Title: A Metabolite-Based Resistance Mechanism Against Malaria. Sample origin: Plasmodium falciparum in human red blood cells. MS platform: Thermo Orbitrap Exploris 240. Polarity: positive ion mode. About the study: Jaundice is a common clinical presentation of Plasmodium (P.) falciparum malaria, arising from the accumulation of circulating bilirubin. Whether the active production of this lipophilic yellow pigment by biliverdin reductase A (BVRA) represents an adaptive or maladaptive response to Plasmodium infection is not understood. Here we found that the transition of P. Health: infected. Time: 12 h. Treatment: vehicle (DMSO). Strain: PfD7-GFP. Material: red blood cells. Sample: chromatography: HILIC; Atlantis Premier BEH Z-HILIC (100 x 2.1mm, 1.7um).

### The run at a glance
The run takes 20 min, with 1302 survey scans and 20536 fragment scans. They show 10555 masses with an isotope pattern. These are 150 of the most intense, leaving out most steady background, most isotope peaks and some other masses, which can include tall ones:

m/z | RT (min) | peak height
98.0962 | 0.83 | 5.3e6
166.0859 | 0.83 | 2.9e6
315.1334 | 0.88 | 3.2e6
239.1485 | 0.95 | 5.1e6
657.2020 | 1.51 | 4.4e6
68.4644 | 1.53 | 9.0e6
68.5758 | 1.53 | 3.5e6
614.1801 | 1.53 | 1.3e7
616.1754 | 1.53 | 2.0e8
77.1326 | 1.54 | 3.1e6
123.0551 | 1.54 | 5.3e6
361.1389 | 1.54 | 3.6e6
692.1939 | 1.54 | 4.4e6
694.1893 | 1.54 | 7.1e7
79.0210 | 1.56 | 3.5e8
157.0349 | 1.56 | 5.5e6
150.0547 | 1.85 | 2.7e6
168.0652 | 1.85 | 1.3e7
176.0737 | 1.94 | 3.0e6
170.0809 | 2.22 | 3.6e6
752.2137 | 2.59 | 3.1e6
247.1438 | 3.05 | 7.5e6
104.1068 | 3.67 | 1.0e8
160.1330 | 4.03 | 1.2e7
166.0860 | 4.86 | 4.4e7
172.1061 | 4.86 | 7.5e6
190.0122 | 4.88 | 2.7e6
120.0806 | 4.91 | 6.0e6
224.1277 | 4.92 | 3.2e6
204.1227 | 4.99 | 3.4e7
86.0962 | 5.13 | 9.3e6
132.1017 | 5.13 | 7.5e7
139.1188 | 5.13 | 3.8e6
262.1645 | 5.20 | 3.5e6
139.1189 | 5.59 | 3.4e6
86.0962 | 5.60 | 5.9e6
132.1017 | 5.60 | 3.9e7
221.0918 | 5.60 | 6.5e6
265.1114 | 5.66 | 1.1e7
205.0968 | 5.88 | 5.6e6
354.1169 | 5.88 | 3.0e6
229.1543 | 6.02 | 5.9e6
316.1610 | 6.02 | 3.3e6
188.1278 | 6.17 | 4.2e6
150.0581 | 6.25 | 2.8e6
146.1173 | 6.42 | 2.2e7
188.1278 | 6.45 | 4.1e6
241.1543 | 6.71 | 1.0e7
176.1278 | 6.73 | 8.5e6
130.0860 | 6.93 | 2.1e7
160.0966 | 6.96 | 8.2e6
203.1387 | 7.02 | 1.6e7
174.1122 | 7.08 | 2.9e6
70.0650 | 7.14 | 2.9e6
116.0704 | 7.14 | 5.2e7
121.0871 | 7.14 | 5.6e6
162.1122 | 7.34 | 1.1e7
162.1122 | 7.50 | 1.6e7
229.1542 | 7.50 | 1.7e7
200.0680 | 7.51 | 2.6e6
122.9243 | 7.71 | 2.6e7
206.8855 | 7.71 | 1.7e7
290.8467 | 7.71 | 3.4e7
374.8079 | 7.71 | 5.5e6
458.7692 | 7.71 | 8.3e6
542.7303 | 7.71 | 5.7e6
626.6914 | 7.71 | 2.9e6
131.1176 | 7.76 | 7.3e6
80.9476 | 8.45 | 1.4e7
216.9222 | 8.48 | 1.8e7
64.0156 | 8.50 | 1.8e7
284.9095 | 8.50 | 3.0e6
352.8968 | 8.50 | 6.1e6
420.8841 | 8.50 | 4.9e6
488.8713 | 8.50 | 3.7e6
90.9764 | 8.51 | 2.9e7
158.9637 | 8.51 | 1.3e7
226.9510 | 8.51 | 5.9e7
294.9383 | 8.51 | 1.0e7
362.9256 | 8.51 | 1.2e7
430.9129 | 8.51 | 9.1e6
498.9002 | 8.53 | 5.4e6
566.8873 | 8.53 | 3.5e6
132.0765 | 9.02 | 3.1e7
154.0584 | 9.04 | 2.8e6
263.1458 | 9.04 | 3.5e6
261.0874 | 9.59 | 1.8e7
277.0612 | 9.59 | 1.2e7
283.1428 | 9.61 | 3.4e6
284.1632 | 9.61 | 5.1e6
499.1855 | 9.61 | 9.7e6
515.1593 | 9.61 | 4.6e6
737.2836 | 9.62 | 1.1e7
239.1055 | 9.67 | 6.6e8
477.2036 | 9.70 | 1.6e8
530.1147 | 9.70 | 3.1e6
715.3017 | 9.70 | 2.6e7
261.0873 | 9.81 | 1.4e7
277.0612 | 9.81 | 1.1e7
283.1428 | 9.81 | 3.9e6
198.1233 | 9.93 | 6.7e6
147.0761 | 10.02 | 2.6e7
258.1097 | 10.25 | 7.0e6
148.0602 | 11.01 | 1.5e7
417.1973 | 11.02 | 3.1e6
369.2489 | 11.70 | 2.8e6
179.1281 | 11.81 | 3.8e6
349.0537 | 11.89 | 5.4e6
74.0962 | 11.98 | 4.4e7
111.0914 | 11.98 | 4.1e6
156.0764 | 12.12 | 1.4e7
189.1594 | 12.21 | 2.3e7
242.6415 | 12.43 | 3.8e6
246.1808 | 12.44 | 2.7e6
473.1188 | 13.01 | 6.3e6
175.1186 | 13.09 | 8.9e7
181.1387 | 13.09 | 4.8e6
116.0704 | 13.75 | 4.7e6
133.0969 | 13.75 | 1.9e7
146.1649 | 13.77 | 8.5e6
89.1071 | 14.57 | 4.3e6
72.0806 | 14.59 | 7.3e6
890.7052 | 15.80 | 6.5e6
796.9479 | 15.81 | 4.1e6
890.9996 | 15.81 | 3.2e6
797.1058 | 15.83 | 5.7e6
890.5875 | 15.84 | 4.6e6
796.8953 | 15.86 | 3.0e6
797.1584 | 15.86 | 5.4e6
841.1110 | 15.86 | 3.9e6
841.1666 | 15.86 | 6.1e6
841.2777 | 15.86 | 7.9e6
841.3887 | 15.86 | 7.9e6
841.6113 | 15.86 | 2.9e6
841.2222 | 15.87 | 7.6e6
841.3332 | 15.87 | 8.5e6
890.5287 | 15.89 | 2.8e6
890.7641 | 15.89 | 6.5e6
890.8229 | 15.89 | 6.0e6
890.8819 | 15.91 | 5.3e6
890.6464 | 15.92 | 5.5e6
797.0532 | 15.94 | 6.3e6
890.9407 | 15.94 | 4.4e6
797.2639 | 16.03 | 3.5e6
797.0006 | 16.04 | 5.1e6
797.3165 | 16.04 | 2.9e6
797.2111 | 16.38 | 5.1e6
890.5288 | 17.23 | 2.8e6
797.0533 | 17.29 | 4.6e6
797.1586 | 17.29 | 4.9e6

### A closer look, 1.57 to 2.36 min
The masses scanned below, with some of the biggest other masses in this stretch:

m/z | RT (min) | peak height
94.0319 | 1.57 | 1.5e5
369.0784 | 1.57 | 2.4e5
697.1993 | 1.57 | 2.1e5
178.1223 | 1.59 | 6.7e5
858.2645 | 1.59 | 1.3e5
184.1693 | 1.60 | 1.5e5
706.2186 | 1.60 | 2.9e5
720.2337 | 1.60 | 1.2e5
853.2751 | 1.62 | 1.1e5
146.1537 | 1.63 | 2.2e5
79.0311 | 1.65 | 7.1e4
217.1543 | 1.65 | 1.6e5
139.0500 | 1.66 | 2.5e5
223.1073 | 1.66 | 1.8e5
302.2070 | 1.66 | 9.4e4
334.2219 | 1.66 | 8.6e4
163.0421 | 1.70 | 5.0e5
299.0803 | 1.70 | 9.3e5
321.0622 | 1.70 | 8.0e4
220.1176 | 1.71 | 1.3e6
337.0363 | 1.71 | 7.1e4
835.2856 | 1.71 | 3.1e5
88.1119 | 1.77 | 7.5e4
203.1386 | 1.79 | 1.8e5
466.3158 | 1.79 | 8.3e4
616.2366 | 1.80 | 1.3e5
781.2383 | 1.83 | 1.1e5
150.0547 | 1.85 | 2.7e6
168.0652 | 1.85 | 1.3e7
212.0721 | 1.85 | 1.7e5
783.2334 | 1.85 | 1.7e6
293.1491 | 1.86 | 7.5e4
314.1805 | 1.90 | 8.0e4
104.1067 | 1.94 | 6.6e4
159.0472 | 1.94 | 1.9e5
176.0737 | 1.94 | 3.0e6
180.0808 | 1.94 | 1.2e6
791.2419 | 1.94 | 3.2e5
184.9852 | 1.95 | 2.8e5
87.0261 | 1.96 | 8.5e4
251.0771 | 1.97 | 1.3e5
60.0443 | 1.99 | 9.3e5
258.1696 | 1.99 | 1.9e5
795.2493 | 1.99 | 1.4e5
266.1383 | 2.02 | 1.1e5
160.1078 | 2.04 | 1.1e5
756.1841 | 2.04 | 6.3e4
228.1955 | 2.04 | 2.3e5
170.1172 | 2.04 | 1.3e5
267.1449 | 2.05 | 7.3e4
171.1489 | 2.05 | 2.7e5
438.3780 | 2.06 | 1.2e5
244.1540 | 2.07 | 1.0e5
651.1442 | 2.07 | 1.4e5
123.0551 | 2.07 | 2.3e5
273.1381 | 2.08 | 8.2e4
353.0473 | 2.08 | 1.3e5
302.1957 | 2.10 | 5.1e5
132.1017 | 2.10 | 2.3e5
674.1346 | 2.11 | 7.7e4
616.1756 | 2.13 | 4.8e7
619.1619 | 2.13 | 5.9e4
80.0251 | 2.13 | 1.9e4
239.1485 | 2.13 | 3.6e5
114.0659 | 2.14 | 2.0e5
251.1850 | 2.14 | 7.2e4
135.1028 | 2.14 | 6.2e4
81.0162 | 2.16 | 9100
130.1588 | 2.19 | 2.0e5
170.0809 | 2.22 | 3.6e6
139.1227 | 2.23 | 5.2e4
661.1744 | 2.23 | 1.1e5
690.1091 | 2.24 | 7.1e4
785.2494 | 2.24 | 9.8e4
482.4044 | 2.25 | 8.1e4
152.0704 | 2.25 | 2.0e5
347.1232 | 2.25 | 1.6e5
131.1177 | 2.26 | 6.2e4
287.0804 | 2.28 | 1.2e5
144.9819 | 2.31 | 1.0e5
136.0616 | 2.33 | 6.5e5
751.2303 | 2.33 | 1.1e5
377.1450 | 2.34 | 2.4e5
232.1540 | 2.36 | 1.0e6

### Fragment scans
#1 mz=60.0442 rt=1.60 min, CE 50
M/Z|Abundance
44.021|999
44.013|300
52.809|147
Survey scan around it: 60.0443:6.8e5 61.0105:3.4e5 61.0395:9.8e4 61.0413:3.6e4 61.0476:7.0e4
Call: C2H6NO+; most likely C2H5NO as [M+H]+. No structure assigned. Much of the strong signal is not assigned to this ion.

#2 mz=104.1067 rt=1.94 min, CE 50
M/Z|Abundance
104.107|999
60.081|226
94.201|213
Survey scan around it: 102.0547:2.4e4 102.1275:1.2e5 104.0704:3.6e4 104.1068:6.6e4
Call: Composition C5H14NO+; not identified further. May be an in-source fragment. Estimated probability 0.96.
Peaks: 60.081 C3H10N+ (loss of C2H4O); 104.107 C5H14NO+ precursor

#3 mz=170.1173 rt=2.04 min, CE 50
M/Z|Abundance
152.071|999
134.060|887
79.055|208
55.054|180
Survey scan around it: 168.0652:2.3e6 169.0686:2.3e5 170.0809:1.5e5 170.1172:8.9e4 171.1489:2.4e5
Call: Composition C9H16NO2+; not identified further. This scan alone may not settle the call. Much of the strong signal is not assigned to this ion. The spectrum may be mixed.

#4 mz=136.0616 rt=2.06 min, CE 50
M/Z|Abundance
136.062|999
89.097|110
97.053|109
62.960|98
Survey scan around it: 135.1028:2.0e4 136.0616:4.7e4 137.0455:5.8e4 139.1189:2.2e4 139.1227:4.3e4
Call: Ion formula probably C5H6N5+.

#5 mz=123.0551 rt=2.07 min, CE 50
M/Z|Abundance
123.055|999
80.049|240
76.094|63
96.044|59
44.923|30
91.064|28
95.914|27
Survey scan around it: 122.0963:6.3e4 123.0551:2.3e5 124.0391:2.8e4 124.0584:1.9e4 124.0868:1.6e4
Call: [M+H]+ of C6H6N2O; best candidate, uncertain: Nicotinamide, NC(=O)c1cccnc1. Estimated probability 0.61.
Peaks: 80.049 C5H6N+ (loss of HNCO); 96.044 C5H6NO+ (loss of HCN); 123.055 C6H7N2O+ precursor
Chance of each structure for C6H6N2O [M+H]+: Nicotinamide, NC(=O)c1cccnc1 (0.61); Isonicotinamide, NC(=O)c1ccncc1 (0.31); something else (0.08)

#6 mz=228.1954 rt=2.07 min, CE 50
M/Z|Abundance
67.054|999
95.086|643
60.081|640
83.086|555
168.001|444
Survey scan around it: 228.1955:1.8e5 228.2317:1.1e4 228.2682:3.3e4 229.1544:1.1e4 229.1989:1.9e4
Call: C13H26NO2+; most likely C13H25NO2 as [M+H]+. No structure assigned. Estimated probability 0.78.
Peaks: 60.081 C3H10N+ (loss of C10H16O2); 67.054 C5H7+ (loss of C8H19NO2); 83.086 C6H11+ (loss of C7H15NO2); 95.086 C7H11+ (loss of C6H15NO2)

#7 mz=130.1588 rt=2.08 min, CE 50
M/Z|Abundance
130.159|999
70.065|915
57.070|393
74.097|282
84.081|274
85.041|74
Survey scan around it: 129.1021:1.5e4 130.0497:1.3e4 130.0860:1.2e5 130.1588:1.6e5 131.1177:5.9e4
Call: Composition C8H20N+; not identified further.

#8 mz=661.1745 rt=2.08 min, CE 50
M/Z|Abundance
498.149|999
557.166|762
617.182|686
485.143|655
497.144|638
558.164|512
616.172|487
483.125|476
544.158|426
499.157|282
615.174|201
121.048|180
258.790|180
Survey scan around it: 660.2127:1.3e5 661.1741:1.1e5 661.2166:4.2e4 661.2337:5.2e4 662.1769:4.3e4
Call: Ion formula probably C29H34NaO16+. This scan alone may not settle the call. Estimated probability 0.84. The spectrum may be mixed.
Peaks: 121.048 C4H9O4+; 483.125 C23H24NaO10+ (loss of C6H10O6); 497.144 C26H25O10+; 498.149 C24H27NaO10+•; 499.157 C24H28NaO10+ (loss of C5H6O6); 544.158 C27H28O12+•; 557.166 C28H29O12+; 617.182 C28H34NaO14+ (loss of CO2)

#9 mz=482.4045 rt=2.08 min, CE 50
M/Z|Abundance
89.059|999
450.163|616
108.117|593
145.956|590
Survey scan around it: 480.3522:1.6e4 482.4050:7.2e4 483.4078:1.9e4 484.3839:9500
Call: Composition C25H56NO7+; not identified further. This scan alone may not settle the call. Much of the strong signal is not assigned to this ion.

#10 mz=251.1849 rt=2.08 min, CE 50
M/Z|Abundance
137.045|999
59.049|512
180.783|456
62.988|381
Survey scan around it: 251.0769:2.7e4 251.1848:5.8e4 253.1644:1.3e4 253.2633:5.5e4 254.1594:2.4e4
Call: Composition C12H27O5+; not identified further. This scan alone may not settle the call.

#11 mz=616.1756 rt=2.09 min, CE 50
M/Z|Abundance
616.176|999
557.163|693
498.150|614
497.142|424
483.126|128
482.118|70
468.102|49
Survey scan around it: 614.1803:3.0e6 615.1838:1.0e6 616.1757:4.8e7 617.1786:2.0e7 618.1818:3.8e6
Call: Candidate ion formulas, none certain: C28H30N3O13+ 0.24. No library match.

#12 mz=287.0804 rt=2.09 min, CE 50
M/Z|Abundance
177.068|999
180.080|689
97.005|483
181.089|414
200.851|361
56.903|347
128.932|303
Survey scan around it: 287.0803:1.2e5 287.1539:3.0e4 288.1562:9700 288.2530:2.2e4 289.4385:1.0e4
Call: Ion formula probably C9H21O6P2+. This scan alone may not settle the call. Much of the strong signal is not assigned to this ion.

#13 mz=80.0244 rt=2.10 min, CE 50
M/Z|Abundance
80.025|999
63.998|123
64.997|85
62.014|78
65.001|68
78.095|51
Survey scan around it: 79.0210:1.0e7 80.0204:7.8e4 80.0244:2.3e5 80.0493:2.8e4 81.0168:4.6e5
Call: Composition C2H7OS+; not identified further. The selected precursor is its M+1 isotope peak.

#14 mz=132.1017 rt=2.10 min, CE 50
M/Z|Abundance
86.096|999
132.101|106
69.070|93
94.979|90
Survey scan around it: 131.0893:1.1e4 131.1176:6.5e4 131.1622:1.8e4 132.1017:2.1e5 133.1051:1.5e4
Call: C6H14NO2+; most likely C6H13NO2 as [M+H]+. No structure assigned. Estimated probability 0.83. Class: Carboxylic acids and derivatives.
Peaks: 69.070 C5H9+ (loss of CH5NO2); 86.096 C5H12N+ (loss of CH2O2); 132.101 C6H14NO2+ precursor
Chance of each structure for C6H13NO2 [M+H]+: Leucine, CC(C)CC(N)C(=O)O (0.37); Isoleucine, CCC(C)C(N)C(=O)O (0.06); Norleucine, CCCCC(N)C(=O)O (0.03); something else (0.54)

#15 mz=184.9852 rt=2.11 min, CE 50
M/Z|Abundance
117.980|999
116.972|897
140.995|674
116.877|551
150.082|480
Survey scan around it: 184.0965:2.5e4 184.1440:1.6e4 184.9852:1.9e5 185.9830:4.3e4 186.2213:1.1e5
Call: Reads as inorganic or metal-containing ion. Estimated probability 0.65.

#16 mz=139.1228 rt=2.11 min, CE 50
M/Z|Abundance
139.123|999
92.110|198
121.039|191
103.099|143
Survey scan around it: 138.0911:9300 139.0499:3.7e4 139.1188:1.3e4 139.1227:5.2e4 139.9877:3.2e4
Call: Ion formula probably C8H15N2+. The spectrum may be mixed.

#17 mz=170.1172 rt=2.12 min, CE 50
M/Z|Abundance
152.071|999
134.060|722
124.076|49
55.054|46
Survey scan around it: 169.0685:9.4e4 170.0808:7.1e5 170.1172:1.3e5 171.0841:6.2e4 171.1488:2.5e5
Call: Ion formula probably C9H16NO2+. This scan alone may not settle the call. Much of the strong signal is not assigned to this ion. The spectrum may be mixed.

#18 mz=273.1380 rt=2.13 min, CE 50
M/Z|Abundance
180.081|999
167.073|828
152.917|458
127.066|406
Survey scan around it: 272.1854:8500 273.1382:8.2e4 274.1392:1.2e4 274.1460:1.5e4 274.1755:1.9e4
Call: Composition C19H17N2+; not identified further. This scan alone may not settle the call. Estimated probability 0.94.
Peaks: 167.073 C12H9N+•; 180.081 C13H10N+ (loss of C6H7N)
Chance of each structure for C19H16N2 [M+H]+: N,N'-diphenylbenzenecarboximidamide, c1ccc(N=C(Nc2ccccc2)c2ccccc2)cc1 (0.30); N-(benzhydrylideneamino)aniline, c1ccc(NN=C(c2ccccc2)c2ccccc2)cc1 (0.10); 1,3-diphenyl-2H-benzimidazole, c1ccc(N2CN(c3ccccc3)c3ccccc32)cc1 (0.03); something else (0.57)

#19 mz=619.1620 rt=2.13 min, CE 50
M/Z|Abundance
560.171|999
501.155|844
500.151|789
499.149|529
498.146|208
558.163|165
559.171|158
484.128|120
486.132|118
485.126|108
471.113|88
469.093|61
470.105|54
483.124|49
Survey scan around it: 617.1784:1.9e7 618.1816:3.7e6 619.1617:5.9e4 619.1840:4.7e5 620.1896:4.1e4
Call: Candidate ion formulas, none certain: C35H28FN4O2S2+ 0.13. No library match. The spectrum may be mixed.

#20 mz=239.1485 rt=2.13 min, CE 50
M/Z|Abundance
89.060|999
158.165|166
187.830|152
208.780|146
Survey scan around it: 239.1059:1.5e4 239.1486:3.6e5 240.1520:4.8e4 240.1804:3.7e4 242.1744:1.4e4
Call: [M+H]+ of C10H22O6; best candidate, uncertain: pentaethylene glycol, OCCOCCOCCOCCOCCO. Estimated probability 0.52.
Peaks: 89.060 C4H9O2+ (loss of C6H14O4)
Chance of each structure for C10H22O6 [M+H]+: pentaethylene glycol, OCCOCCOCCOCCOCCO (0.52); something else (0.48)

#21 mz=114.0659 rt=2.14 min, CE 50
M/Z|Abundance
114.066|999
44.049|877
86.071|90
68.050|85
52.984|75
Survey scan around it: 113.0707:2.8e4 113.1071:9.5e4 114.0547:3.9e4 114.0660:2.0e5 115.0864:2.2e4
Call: Likely Creatinine, CN1CC(=O)NC1=N (C4H7N3O, [M+H]+). Estimated probability 0.85.
Peaks: 44.049 C2H6N+ (loss of C2H2N2O); 86.071 C3H8N3+ (loss of CO); 114.066 C4H8N3O+ precursor
Chance of each structure for C4H7N3O [M+H]+: Creatinine, CN1CC(=O)NC1=N (0.85); something else (0.15)

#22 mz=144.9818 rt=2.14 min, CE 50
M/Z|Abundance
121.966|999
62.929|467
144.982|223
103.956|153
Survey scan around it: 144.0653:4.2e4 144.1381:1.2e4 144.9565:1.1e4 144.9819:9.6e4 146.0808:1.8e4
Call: Reads as inorganic or metal-containing ion. Estimated probability 0.80.

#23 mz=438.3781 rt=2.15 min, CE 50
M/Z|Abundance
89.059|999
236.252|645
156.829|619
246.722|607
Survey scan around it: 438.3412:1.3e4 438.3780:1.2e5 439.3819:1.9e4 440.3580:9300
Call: Ion formula probably C23H52NO6+. This scan alone may not settle the call. Much of the strong signal is not assigned to this ion.

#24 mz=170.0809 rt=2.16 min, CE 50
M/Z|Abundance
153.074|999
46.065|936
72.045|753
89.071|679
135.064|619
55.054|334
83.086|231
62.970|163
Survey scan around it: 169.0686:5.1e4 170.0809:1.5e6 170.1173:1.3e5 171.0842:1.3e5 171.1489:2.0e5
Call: Ion formula probably C8H12NO3+. Much of the strong signal is not assigned to this ion.

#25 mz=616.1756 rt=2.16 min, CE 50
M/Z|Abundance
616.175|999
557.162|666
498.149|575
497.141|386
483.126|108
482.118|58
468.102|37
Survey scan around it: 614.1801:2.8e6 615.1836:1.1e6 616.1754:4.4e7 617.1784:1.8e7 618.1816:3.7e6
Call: Candidate ion formulas, none certain: C28H30N3O13+ 0.21. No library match.

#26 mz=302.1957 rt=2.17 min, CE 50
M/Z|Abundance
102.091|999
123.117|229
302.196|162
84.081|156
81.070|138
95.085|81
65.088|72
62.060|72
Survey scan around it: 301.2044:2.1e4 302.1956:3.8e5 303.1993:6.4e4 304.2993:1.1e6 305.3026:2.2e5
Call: [M+H]+ of C15H27NO5; best candidate, uncertain: CC1(C)CC(OC(=O)CCC(=O)O)CC(C)(C)N1CCO. Estimated probability 0.64.
Peaks: 62.060 C2H8NO+; 81.070 C6H9+; 84.081 C5H10N+; 95.085 C7H11+; 102.091 C5H12NO+; 123.117 C9H15+ (loss of C6H13NO5); 302.196 C15H28NO5+ precursor
Chance of each structure for C15H27NO5 [M+H]+: CC1(C)CC(OC(=O)CCC(=O)O)CC(C)(C)N1CCO (0.64); CC1(C)CC(O)CC(C)(C)N1CCOC(=O)CCC(=O)O (0.05); CCON1C(C)(C)CC(OC(=O)CCC(=O)O)CC1(C)C (0.04); CC(O)N1C(C)(C)CC(OC(=O)CCC(=O)O)CC1(C)C (0.03); something else (0.24)

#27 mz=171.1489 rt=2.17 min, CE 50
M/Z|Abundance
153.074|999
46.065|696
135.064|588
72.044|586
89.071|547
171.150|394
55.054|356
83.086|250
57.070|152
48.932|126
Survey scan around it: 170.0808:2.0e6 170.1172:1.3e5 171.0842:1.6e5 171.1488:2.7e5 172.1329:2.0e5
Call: Composition C9H19N2O+; not identified further. Estimated probability 0.98.
Peaks: 46.065 C2H8N+ (loss of C7H11NO); 55.054 C4H7+ (loss of C5H12N2O); 57.070 C4H9+ (loss of C5H10N2O); 72.044 C3H6NO+ (loss of C6H13N); 83.086 C6H11+ (loss of C3H8N2O); 89.071 C3H9N2O+ (loss of C6H10); 171.150 C9H19N2O+ precursor

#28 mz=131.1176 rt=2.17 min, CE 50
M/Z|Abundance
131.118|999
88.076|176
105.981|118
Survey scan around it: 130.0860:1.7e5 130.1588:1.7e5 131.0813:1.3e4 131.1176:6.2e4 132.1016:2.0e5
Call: C6H15N2O+; most likely C6H14N2O as [M+H]+. No structure assigned. This scan alone may not settle the call. Estimated probability 0.75.
Peaks: 88.076 C4H10NO+ (loss of C2H5N); 131.118 C6H15N2O+ precursor

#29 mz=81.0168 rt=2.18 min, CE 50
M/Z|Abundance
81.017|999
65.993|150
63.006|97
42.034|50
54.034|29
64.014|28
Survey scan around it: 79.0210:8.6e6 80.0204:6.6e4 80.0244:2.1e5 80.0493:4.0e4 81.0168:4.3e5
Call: Mass differences fit H2O to 63.006. By mass alone: 42.034 C2H4N+. No confident formula. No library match.

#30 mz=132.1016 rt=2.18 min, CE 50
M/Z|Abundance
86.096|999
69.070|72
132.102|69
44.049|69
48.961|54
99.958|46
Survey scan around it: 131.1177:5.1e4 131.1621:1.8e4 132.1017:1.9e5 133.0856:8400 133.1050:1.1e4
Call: C6H14NO2+; most likely C6H13NO2 as [M+H]+. No structure assigned. Estimated probability 0.83.
Peaks: 44.049 C2H6N+ (loss of C4H8O2); 69.070 C5H9+ (loss of CH5NO2); 86.096 C5H12N+ (loss of CH2O2); 132.102 C6H14NO2+ precursor
Chance of each structure for C6H13NO2 [M+H]+: Leucine, CC(C)CC(N)C(=O)O (0.34); something else (0.66)

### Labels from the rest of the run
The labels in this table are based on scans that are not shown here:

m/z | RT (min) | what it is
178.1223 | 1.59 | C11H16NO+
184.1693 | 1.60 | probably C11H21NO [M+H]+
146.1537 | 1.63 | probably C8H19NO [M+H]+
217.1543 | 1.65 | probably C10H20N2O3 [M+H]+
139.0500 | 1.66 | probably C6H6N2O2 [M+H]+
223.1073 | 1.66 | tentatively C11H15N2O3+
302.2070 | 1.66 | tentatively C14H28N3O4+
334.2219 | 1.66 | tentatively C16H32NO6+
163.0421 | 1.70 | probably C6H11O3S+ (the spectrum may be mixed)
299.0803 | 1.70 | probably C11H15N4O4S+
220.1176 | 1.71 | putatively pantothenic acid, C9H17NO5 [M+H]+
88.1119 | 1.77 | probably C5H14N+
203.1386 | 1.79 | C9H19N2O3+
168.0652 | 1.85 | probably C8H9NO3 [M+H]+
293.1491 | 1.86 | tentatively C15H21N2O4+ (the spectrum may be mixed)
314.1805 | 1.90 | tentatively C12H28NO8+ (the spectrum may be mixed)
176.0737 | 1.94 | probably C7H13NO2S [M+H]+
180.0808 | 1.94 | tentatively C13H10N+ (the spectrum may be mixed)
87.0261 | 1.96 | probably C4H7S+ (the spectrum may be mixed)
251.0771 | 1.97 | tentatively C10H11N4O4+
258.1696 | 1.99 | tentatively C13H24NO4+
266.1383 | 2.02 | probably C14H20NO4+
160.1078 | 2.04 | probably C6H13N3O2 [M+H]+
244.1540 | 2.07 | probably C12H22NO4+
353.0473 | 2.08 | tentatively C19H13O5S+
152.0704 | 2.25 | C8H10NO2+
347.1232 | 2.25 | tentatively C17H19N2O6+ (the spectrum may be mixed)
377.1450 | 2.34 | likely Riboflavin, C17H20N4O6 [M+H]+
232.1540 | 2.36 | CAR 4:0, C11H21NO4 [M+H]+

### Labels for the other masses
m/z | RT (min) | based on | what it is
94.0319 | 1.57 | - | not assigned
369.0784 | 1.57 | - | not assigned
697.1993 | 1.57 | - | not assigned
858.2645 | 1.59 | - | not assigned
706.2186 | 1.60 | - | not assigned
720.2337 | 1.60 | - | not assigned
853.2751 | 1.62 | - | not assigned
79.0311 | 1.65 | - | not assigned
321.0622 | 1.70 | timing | probably [M+Na]+ of the molecule that gives 299.0803 (C11H14N4O4S)
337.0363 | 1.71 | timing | probably [M+K]+ of the molecule that gives 299.0803 (C11H14N4O4S)
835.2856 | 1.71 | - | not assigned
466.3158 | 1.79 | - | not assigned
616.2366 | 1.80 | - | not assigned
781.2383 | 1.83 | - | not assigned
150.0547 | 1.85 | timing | probably [M+H-H2O]+ of the molecule that gives 168.0652 (C8H9NO3)
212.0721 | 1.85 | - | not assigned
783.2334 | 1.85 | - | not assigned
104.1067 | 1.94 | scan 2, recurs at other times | probably C5H14NO+ (perhaps background, or a peak's tail)
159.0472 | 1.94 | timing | probably [M+H-NH3]+ of the molecule that gives 176.0737 (C7H13NO2S)
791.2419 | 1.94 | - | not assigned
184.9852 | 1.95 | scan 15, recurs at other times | probably an inorganic or metal-containing ion (perhaps background, or a peak's tail)
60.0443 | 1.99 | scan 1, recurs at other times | probably C2H5NO [M+H]+ (the spectrum may be mixed) (perhaps background, or a peak's tail)
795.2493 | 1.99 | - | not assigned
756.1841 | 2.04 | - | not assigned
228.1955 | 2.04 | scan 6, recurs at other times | probably C13H25NO2 [M+H]+ (perhaps background, or a peak's tail)
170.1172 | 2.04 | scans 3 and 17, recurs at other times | probably C9H16NO2+ (the spectrum may be mixed) (perhaps background, or a peak's tail)
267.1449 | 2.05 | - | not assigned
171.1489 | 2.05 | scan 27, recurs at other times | C9H19N2O+ (perhaps background, or a peak's tail)
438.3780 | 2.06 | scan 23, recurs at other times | tentatively C23H52NO6+ (the spectrum may be mixed) (perhaps background, or a peak's tail)
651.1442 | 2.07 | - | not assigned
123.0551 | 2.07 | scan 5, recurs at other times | tentatively Nicotinamide, C6H6N2O [M+H]+ (perhaps background, or a peak's tail)
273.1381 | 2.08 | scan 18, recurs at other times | probably C19H17N2+ (perhaps background, or a peak's tail)
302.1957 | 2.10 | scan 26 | tentatively CC1(C)CC(OC(=O)CCC(=O)O)CC(C)(C)N1CCO, C15H27NO5 [M+H]+, usually a lab contaminant
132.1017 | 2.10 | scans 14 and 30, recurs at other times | probably C6H13NO2 [M+H]+ (perhaps background, or a peak's tail)
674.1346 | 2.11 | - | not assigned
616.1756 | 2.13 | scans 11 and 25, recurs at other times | not assigned (perhaps background, or a peak's tail)
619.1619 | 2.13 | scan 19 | not assigned
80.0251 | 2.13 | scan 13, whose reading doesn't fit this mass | not assigned
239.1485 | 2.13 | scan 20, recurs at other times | tentatively pentaethylene glycol, C10H22O6 [M+H]+, usually a lab contaminant (perhaps background, or a peak's tail)
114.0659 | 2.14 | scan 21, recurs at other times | likely Creatinine, C4H7N3O [M+H]+ (perhaps background, or a peak's tail)
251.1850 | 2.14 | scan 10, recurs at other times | probably C12H27O5+ (perhaps background, or a peak's tail)
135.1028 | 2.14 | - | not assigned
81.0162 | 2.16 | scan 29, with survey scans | probably an isotope peak of 79.0181
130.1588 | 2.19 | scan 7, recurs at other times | probably C8H20N+ (perhaps background, or a peak's tail)
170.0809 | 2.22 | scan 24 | tentatively C8H12NO3+ (the spectrum may be mixed)
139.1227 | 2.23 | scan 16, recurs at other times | tentatively C8H15N2+ (the spectrum may be mixed) (perhaps background, or a peak's tail)
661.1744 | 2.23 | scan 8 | tentatively C29H34NaO16+ (the spectrum may be mixed)
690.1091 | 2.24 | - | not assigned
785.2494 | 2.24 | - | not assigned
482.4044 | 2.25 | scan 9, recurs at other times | probably C25H56NO7+ (the spectrum may be mixed) (perhaps background, or a peak's tail)
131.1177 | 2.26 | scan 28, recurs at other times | probably C6H14N2O [M+H]+ (perhaps background, or a peak's tail)
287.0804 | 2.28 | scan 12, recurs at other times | tentatively C9H21O6P2+ (the spectrum may be mixed) (perhaps background, or a peak's tail)
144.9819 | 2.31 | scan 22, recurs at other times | probably an inorganic or metal-containing ion (perhaps background, or a peak's tail)
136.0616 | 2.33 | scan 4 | tentatively C5H6N5+
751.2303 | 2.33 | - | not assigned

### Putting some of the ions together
- At 1.70 min, 3 masses probably come from one molecule, C11H14N4O4S: 299.0803 [M+H]+, 321.0622 [M+Na]+ and 337.0363 [M+K]+.
- At 1.85 min, 2 masses probably come from one molecule, C8H9NO3: 168.0652 [M+H]+ and 150.0547 [M+H-H2O]+.
- At 1.94 min, 2 masses probably come from one molecule, C7H13NO2S: 176.0737 [M+H]+ and 159.0472 [M+H-NH3]+.